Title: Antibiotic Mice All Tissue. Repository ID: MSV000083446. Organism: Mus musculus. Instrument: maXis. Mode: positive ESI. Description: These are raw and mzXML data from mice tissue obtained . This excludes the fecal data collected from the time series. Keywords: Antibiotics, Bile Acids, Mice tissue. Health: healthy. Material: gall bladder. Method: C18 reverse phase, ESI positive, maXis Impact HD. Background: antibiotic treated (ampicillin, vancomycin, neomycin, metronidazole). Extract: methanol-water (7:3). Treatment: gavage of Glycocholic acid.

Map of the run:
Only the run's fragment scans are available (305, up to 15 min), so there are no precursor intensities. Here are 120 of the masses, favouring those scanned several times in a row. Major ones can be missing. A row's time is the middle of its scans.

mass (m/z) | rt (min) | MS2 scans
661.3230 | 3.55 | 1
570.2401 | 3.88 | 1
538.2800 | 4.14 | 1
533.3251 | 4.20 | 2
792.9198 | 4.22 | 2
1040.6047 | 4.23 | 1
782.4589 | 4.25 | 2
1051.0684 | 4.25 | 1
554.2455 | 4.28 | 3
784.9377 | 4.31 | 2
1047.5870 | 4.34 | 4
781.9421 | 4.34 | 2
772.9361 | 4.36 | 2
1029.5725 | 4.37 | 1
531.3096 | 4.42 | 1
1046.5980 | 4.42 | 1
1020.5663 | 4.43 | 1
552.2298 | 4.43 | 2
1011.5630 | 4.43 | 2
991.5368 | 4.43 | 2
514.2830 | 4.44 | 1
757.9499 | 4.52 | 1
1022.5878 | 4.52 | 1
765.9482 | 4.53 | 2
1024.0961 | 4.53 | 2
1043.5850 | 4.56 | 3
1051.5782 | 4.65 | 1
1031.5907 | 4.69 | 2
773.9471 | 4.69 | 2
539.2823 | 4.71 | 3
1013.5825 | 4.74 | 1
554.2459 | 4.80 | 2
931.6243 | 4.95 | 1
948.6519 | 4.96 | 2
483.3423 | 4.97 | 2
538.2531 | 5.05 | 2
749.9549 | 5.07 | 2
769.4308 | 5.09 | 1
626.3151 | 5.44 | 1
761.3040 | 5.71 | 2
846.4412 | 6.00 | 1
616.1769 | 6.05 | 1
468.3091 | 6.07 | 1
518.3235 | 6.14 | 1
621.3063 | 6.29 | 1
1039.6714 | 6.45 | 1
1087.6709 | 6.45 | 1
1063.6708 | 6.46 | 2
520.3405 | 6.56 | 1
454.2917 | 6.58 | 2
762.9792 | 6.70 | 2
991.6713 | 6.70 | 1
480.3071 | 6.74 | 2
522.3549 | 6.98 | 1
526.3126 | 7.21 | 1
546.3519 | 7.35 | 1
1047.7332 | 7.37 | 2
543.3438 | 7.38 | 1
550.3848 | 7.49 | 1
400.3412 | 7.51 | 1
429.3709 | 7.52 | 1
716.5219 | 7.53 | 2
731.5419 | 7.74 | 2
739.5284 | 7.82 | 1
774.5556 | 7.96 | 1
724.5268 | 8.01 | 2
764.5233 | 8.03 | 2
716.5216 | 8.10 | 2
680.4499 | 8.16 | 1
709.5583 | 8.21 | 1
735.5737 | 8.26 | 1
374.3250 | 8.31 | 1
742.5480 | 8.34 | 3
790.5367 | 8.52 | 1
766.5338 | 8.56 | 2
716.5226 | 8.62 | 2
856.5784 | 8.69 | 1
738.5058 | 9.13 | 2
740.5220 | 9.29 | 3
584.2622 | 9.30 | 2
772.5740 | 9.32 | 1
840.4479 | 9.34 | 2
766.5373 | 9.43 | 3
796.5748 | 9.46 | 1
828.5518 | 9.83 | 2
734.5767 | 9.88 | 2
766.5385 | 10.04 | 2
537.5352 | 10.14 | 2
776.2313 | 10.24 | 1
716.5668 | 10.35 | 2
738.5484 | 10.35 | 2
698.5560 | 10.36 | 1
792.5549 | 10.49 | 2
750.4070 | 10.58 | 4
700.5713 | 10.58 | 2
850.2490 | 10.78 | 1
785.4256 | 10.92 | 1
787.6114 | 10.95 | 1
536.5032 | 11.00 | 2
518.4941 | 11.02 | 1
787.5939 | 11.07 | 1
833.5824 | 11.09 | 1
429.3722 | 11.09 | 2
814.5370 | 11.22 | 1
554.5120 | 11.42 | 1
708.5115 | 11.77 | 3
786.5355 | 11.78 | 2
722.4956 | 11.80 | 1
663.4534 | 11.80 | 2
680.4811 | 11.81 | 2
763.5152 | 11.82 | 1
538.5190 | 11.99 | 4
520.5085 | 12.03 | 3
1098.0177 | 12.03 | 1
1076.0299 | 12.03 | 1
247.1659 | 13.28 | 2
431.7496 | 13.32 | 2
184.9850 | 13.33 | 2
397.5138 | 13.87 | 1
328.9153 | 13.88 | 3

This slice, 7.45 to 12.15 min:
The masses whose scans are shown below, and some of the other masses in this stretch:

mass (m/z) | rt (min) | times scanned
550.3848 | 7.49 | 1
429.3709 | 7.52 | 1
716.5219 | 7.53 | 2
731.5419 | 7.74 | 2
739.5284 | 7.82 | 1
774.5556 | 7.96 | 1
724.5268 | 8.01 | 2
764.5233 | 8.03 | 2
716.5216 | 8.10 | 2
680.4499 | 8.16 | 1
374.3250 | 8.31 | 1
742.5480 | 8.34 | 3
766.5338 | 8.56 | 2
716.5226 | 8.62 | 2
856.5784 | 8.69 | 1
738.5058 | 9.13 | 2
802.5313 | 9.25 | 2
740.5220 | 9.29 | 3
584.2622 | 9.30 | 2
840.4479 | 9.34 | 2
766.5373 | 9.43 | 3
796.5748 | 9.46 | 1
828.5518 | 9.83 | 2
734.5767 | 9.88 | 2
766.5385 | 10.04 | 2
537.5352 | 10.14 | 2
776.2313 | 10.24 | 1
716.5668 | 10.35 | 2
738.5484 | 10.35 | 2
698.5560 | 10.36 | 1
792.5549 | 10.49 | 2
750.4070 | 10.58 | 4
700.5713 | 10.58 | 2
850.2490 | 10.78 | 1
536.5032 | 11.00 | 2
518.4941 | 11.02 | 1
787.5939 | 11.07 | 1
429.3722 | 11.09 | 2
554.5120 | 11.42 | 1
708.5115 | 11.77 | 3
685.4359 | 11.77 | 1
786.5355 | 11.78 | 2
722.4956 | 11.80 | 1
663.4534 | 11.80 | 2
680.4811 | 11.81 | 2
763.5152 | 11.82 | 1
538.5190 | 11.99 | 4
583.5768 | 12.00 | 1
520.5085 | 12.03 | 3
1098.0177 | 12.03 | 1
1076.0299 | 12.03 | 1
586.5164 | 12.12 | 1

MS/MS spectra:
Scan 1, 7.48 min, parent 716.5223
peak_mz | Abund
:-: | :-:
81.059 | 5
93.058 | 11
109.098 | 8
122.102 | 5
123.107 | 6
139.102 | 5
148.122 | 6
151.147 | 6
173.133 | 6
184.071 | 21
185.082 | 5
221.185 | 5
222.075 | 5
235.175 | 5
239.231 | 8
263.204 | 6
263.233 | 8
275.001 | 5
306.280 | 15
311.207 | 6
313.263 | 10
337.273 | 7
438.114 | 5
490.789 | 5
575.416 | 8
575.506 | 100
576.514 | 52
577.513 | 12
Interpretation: Composition C39H75NO8P+; not identified further.

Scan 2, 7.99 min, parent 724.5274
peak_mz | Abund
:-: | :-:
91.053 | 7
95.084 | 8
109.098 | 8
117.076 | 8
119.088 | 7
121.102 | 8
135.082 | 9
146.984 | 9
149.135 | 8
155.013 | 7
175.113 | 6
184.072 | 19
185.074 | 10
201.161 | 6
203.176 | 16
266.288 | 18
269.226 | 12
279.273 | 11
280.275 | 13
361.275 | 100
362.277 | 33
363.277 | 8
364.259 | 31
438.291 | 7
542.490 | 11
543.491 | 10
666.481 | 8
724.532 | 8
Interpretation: C41H75NO7P+; most likely C41H74NO7P as [M+H]+. No structure assigned. Class: Glycerophospholipids.
Assigned peaks:
m/z 91.053 C7H7+
m/z 146.984 C4H4O4P+
m/z 184.072 C5H15NO4P+
m/z 269.226 C20H29+
m/z 361.275 C26H35N+•
m/z 364.259 C18H39NO4P+
m/z 542.490 C36H64NO2+
m/z 666.481 C38H69NO6P+ (C3H6O lost)
m/z 724.532 C41H75NO7P+ precursor

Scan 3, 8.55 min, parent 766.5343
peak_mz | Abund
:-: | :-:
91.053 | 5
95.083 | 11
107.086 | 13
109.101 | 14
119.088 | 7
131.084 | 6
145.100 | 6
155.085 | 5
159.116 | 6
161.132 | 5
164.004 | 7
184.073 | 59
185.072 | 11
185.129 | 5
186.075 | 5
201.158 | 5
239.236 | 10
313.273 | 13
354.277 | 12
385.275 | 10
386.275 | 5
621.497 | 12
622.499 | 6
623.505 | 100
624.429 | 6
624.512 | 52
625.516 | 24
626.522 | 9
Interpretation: Ion formula probably C43H77NO8P+. This scan alone may not settle the call.
Assigned peaks:
m/z 107.086 C8H11+
m/z 109.101 C8H13+
m/z 131.084 C10H11+
m/z 145.100 C11H13+
m/z 155.085 C12H11+
m/z 159.116 C12H15+
m/z 161.132 C12H17+
m/z 184.073 C5H15NO4P+
m/z 239.236 C16H31O+
m/z 313.273 C19H37O3+
m/z 385.275 C28H35N+•
m/z 621.497 C38H70O4P+
m/z 624.512 C37H71NO4P+

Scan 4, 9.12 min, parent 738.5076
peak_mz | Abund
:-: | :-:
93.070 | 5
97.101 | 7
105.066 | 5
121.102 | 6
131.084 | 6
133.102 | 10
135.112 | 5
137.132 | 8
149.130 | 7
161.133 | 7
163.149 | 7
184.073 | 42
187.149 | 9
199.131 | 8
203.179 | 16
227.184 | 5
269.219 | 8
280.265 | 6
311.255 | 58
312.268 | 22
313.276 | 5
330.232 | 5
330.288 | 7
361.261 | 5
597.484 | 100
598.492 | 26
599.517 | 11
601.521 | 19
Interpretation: Composition C41H73NO8P+; not identified further. Class: Glycerophospholipids.
Assigned peaks:
m/z 93.070 C7H9+
m/z 97.101 C7H13+
m/z 131.084 C10H11+
m/z 137.132 C10H17+
m/z 184.073 C5H15NO4P+
m/z 203.179 C15H23+
m/z 311.255 C19H35O3+
m/z 312.268 C22H34N+
m/z 598.492 C35H69NO4P+

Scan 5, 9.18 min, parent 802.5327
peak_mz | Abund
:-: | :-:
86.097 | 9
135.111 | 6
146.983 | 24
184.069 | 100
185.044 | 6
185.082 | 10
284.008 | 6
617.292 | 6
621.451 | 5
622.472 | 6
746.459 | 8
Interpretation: Ion formula probably C46H77NO8P+. This scan alone may not settle the call.

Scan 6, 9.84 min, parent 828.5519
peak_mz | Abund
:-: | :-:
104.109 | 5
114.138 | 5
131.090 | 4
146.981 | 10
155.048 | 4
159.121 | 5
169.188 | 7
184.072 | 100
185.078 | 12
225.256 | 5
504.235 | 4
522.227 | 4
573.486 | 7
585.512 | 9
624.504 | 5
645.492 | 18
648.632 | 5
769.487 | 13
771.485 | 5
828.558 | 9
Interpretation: Ion formula probably C46H80NNaO8P+. Class: Glycerophospholipids. This scan alone may not settle the call.
Assigned peaks:
m/z 146.981 C2H5NaO4P+
m/z 185.078 C7H14NaO4+
m/z 225.256 C16H33+
m/z 624.504 C35H72NNaO4P+
m/z 828.558 C46H80NNaO8P+ precursor

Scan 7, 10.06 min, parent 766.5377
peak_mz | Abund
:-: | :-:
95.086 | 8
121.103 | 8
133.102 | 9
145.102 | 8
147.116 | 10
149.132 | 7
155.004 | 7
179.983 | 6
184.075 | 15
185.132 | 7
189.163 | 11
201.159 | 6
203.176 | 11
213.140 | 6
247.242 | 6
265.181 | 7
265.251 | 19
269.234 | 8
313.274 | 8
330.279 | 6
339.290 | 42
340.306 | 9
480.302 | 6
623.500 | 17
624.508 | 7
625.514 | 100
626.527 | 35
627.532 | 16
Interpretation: Composition C43H77NO8P+; not identified further. Class: Glycerophospholipids.
Assigned peaks:
m/z 95.086 C7H11+
m/z 147.116 C11H15+
m/z 149.132 C11H17+
m/z 184.075 C12H10NO+
m/z 185.132 C14H17+
m/z 189.163 C14H21+
m/z 247.242 C18H31+
m/z 265.251 C18H33O+
m/z 313.274 C19H37O3+
m/z 330.279 C22H36NO+
m/z 339.290 C24H37N+•
m/z 624.508 C37H71NO4P+
m/z 626.527 C37H73NO4P+

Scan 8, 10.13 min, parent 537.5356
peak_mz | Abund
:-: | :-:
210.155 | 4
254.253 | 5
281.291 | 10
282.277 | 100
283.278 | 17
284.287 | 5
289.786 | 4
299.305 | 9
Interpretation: Tentatively N-[2-(hexadecanoylamino)ethyl]hexadecanamide, CCCCCCCCCCCCCCCC(=O)NCCNC(=O)CCCCCCCCCCCCCCC or a related isomer (C34H68N2O2, [M+H]+). Class: Fatty Acyls. This scan alone may not settle the call.
Assigned peaks:
m/z 282.277 C18H36NO+
m/z 299.305 C18H39N2O+

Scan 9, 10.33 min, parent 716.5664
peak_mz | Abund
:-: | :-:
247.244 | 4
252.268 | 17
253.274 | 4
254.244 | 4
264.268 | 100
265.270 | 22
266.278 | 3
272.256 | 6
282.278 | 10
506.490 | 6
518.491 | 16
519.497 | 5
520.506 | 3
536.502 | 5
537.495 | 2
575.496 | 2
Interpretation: Probably HexCer 34:1;O3, C40H77NO9, as [M+H]+.
Assigned peaks:
m/z 252.268 C17H34N+
m/z 264.268 C18H34N+
m/z 272.256 C16H34NO2+
m/z 282.278 C18H36NO+
m/z 506.490 C33H64NO2+
m/z 518.491 C34H64NO2+
m/z 536.502 C34H66NO3+

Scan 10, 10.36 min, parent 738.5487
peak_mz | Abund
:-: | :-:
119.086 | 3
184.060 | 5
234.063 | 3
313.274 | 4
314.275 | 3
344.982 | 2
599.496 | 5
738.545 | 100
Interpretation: Appears at about the same time as scan 9, and together they fit one molecule, C40H77NO9, as [M+H]+ there and [M+Na]+ here. [M+Na]+ of HexCer 34:1;O3, C40H77NO9. Another ion of the same compound would help confirm this.
Assigned peaks:
m/z 184.060 C8H10NO4+
m/z 313.274 C19H37O3+
m/z 599.496 C37H68NaO4+
m/z 738.545 C40H77NNaO9+ precursor

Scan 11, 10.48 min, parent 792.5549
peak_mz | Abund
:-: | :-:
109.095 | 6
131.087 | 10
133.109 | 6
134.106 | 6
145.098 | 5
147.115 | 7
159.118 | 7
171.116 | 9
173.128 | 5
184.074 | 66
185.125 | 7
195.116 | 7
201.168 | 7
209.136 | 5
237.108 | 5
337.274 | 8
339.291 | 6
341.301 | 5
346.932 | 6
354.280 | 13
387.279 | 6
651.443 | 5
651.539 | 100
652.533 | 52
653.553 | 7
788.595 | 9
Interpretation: Composition C45H79NO8P+; not identified further. This scan alone may not settle the call.

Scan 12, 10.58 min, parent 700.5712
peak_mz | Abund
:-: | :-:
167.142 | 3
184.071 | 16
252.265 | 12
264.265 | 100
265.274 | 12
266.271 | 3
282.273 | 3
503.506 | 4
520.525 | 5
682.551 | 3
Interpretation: Composition C40H78NO8+; not identified further. This scan alone may not settle the call. Some main peaks are unassigned, so the spectrum may be mixed.

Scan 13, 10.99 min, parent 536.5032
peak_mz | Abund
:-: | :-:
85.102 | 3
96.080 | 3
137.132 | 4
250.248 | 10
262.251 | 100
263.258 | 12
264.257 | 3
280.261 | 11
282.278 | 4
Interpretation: Tentatively the lipid Cer 34:2;O2 (C34H65NO3, [M+H]+).
Assigned peaks:
m/z 262.251 C18H32N+
m/z 280.261 C18H34NO+

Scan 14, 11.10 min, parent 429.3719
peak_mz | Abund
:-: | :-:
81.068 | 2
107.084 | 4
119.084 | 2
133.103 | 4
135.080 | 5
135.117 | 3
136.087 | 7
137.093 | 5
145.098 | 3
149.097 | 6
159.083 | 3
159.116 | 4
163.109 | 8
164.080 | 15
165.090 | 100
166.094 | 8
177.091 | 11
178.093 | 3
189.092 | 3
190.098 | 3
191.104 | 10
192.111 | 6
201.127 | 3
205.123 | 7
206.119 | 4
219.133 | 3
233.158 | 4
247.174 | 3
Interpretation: Composition C29H49O2+; not identified further. This scan alone may not settle the call.
Assigned peaks:
m/z 107.084 C8H11+
m/z 135.080 C9H11O+
m/z 159.116 C12H15+
m/z 165.090 C10H13O2+
m/z 177.091 C11H13O2+

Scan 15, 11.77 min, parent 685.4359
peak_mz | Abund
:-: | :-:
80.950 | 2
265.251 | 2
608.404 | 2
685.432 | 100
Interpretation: Composition C42H63NaO4P+; not identified further. Another ion of the same compound would help confirm this.

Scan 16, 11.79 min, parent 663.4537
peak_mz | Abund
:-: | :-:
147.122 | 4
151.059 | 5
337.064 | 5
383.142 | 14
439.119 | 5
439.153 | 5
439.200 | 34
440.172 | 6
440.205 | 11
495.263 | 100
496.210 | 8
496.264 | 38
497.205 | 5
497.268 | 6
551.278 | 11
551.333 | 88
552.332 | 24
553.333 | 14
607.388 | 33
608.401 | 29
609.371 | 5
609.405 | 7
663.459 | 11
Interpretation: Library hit: Tris(2,4-di-tert-butylphenyl)phosphate; C42H63O4P; [M+H]+; CC(C)(C)c1ccc(OP(=O)(Oc2ccc(C(C)(C)C)cc2C(C)(C)C)Oc2ccc(C(C)(C)C)cc2C(C)(C)C)c(C(C)(C)C)c1. A positional isomer or stereoisomer could give the same spectrum. Class: Organic phosphoric acids and derivatives.
Assigned peaks:
m/z 439.200 C26H32O4P+
m/z 495.263 C30H40O4P+
m/z 552.332 C34H49O4P+•
m/z 607.388 C38H56O4P+ (C4H8 lost)
m/z 663.459 C42H64O4P+ precursor

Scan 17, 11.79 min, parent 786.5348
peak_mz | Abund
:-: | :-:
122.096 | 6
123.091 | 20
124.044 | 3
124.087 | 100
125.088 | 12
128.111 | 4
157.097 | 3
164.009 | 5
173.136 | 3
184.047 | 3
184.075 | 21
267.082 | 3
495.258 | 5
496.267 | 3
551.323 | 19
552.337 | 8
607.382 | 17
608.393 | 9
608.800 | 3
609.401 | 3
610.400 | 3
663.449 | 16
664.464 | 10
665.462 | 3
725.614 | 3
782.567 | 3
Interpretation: Fragments with one fitting formula: 123.091 C7H11N2+, 122.096 C8H12N+. Formula: undetermined. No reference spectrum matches.

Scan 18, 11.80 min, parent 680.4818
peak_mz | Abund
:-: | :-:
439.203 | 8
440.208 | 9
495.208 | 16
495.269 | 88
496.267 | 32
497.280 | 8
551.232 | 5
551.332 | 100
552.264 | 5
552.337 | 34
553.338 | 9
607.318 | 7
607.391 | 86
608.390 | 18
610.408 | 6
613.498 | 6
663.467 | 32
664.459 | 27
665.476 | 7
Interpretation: Comes out with scan 16, and the two masses fit one molecule, C42H63O4P, as [M+H]+ there and [M+NH4]+ here. The ion is then C42H67NO4P+.

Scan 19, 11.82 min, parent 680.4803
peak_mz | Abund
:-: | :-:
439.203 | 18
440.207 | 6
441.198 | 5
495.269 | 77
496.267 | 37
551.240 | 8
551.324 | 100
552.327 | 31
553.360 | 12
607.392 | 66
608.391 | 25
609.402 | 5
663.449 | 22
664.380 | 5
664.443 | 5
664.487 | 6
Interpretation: Appears at about the same time as scan 16, and the two masses fit one molecule, C42H63O4P, as [M+H]+ there and [M+NH4]+ here. [M+NH4]+ of C42H63O4P, probably Tris(2,4-di-tert-butylphenyl)phosphate, CC(C)(C)c1ccc(OP(=O)(Oc2ccc(C(C)(C)C)cc2C(C)(C)C)Oc2ccc(C(C)(C)C)cc2C(C)(C)C)c(C(C)(C)C)c1.
Assigned peaks:
m/z 439.203 C26H32O4P+
m/z 551.324 C34H48O4P+
m/z 607.392 C38H56O4P+ (C4H11N lost)
m/z 609.402 C38H58O4P+ (C4H9N lost)
m/z 663.449 C42H64O4P+ (NH3 lost)
m/z 664.443 C41H63NO4P+ (CH4 lost)
Candidates for C42H63O4P [M+NH4]+, with the chance of each:
Tris(2,4-di-tert-butylphenyl)phosphate, CC(C)(C)c1ccc(OP(=O)(Oc2ccc(C(C)(C)C)cc2C(C)(C)C)Oc2ccc(C(C)(C)C)cc2C(C)(C)C)c(C(C)(C)C)c1: 0.79
not listed: 0.21

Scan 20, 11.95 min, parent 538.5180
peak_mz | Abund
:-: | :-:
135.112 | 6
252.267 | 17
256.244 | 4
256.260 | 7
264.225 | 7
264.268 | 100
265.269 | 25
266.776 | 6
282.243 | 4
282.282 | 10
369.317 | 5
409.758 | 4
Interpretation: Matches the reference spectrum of Cer 18:1;O2/16:0: C34H67NO3, ion [M+H]+. Double-bond positions are not determined.
Assigned peaks:
m/z 252.267 C17H34N+
m/z 264.268 C18H34N+

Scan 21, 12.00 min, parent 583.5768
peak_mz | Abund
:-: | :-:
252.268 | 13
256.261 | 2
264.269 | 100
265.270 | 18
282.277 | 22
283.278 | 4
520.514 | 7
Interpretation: Tentatively the lipid Cer 36:1;O2 (C36H71NO3, [M+NH4]+).
Assigned peaks:
m/z 252.268 C17H34N+
m/z 264.269 C18H34N+
m/z 282.277 C18H36NO+

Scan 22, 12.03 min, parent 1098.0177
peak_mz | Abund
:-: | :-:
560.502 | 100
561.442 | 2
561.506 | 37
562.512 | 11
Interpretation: Composition C68H134N2NaO6+; not identified further. Another ion of the same compound would help confirm this. Some main peaks are unassigned, so the spectrum may be mixed.

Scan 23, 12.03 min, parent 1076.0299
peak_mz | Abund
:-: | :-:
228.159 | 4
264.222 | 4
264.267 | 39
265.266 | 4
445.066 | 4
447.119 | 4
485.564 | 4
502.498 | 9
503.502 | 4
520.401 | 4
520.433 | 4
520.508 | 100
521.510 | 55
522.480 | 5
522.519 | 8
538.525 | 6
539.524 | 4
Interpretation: Comes out with scan 20, and the two masses fit one molecule, C34H67NO3, as [M+H]+ there and [2M+H]+ here. The ion is then C68H135N2O6+.

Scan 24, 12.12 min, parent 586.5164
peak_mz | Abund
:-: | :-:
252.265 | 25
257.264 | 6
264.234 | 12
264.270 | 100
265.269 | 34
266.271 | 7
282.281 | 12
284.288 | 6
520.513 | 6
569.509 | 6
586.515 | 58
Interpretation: Composition C36H69NNaO3+; not identified further. Another ion of the same compound would help confirm this.

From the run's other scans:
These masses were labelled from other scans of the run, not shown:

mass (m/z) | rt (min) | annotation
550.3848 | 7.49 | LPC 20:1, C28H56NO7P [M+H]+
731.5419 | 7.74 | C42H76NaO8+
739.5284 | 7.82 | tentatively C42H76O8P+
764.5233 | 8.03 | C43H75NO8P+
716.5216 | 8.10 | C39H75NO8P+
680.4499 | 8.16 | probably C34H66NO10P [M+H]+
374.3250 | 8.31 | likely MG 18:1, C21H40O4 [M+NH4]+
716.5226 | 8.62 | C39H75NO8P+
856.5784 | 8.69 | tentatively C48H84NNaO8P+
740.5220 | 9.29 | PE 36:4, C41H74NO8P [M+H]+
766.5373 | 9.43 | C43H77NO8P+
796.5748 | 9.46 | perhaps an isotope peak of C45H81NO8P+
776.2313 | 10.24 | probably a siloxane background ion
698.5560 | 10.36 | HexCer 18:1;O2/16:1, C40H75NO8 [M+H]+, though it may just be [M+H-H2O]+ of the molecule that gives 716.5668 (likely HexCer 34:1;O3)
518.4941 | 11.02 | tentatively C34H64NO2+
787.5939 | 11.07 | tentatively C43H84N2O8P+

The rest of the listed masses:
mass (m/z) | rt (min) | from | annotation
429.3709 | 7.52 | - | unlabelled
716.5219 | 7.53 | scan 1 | probably C39H75NO8P+
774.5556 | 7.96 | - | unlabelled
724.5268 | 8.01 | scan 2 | probably C41H74NO7P [M+H]+
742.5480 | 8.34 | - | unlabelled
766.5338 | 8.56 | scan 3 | tentatively C43H77NO8P+
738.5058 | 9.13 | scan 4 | C41H73NO8P+
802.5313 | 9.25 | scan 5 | tentatively C46H77NO8P+
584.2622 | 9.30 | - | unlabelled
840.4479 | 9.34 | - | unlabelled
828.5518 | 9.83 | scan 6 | tentatively C46H80NNaO8P+
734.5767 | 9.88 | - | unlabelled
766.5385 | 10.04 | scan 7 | C43H77NO8P+
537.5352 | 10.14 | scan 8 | tentatively N-[2-(hexadecanoylamino)ethyl]hexadecanamide or an isomer, C34H68N2O2 [M+H]+, usually a lab contaminant
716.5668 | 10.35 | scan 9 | likely HexCer 34:1;O3, C40H77NO9 [M+H]+
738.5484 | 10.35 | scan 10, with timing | probably [M+Na]+ of the molecule that gives 716.5668 (likely HexCer 34:1;O3)
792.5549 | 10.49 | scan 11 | probably C45H79NO8P+
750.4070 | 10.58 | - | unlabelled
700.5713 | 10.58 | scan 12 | probably C40H78NO8+ (the spectrum may be mixed)
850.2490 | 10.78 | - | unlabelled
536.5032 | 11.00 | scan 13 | tentatively Cer 34:2;O2, C34H65NO3 [M+H]+
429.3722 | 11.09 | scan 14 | probably C29H49O2+
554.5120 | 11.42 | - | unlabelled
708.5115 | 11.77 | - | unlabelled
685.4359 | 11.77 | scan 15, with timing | probably [M+Na]+ of the molecule that gives 663.4534 (putatively Tris(2,4-di-tert-butylphenyl)phosphate), usually a lab contaminant
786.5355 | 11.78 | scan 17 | unlabelled
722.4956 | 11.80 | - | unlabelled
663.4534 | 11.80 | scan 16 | putatively Tris(2,4-di-tert-butylphenyl)phosphate, C42H63O4P [M+H]+, usually a lab contaminant
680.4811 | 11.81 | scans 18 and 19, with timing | probably [M+NH4]+ of the molecule that gives 663.4534 (putatively Tris(2,4-di-tert-butylphenyl)phosphate), usually a lab contaminant
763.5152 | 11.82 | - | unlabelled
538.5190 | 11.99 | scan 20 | putatively Cer 18:1;O2/16:0, C34H67NO3 [M+H]+
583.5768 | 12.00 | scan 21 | tentatively Cer 36:1;O2, C36H71NO3 [M+NH4]+
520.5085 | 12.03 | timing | probably [M+H-H2O]+ of the molecule that gives 538.5190 (putatively Cer 18:1;O2/16:0)
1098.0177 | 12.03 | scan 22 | probably C68H134N2NaO6+ (the spectrum may be mixed)
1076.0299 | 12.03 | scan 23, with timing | probably [2M+H]+ of the molecule that gives 538.5190 (putatively Cer 18:1;O2/16:0)
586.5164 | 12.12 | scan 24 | probably C36H69NNaO3+

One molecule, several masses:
- At 10.35 min, 2 masses probably come from one molecule, likely HexCer 34:1;O3 (C40H77NO9): 716.5668 [M+H]+ and 738.5484 [M+Na]+.
- At 11.80 min, 3 masses probably come from one molecule, putatively Tris(2,4-di-tert-butylphenyl)phosphate (C42H63O4P), usually a lab contaminant: 663.4534 [M+H]+, 685.4359 [M+Na]+ and 680.4811 [M+NH4]+.
- At 11.99 min, 3 masses probably come from one molecule, putatively Cer 18:1;O2/16:0 (C34H67NO3): 538.5190 [M+H]+, 520.5085 [M+H-H2O]+ and 1076.0299 [2M+H]+.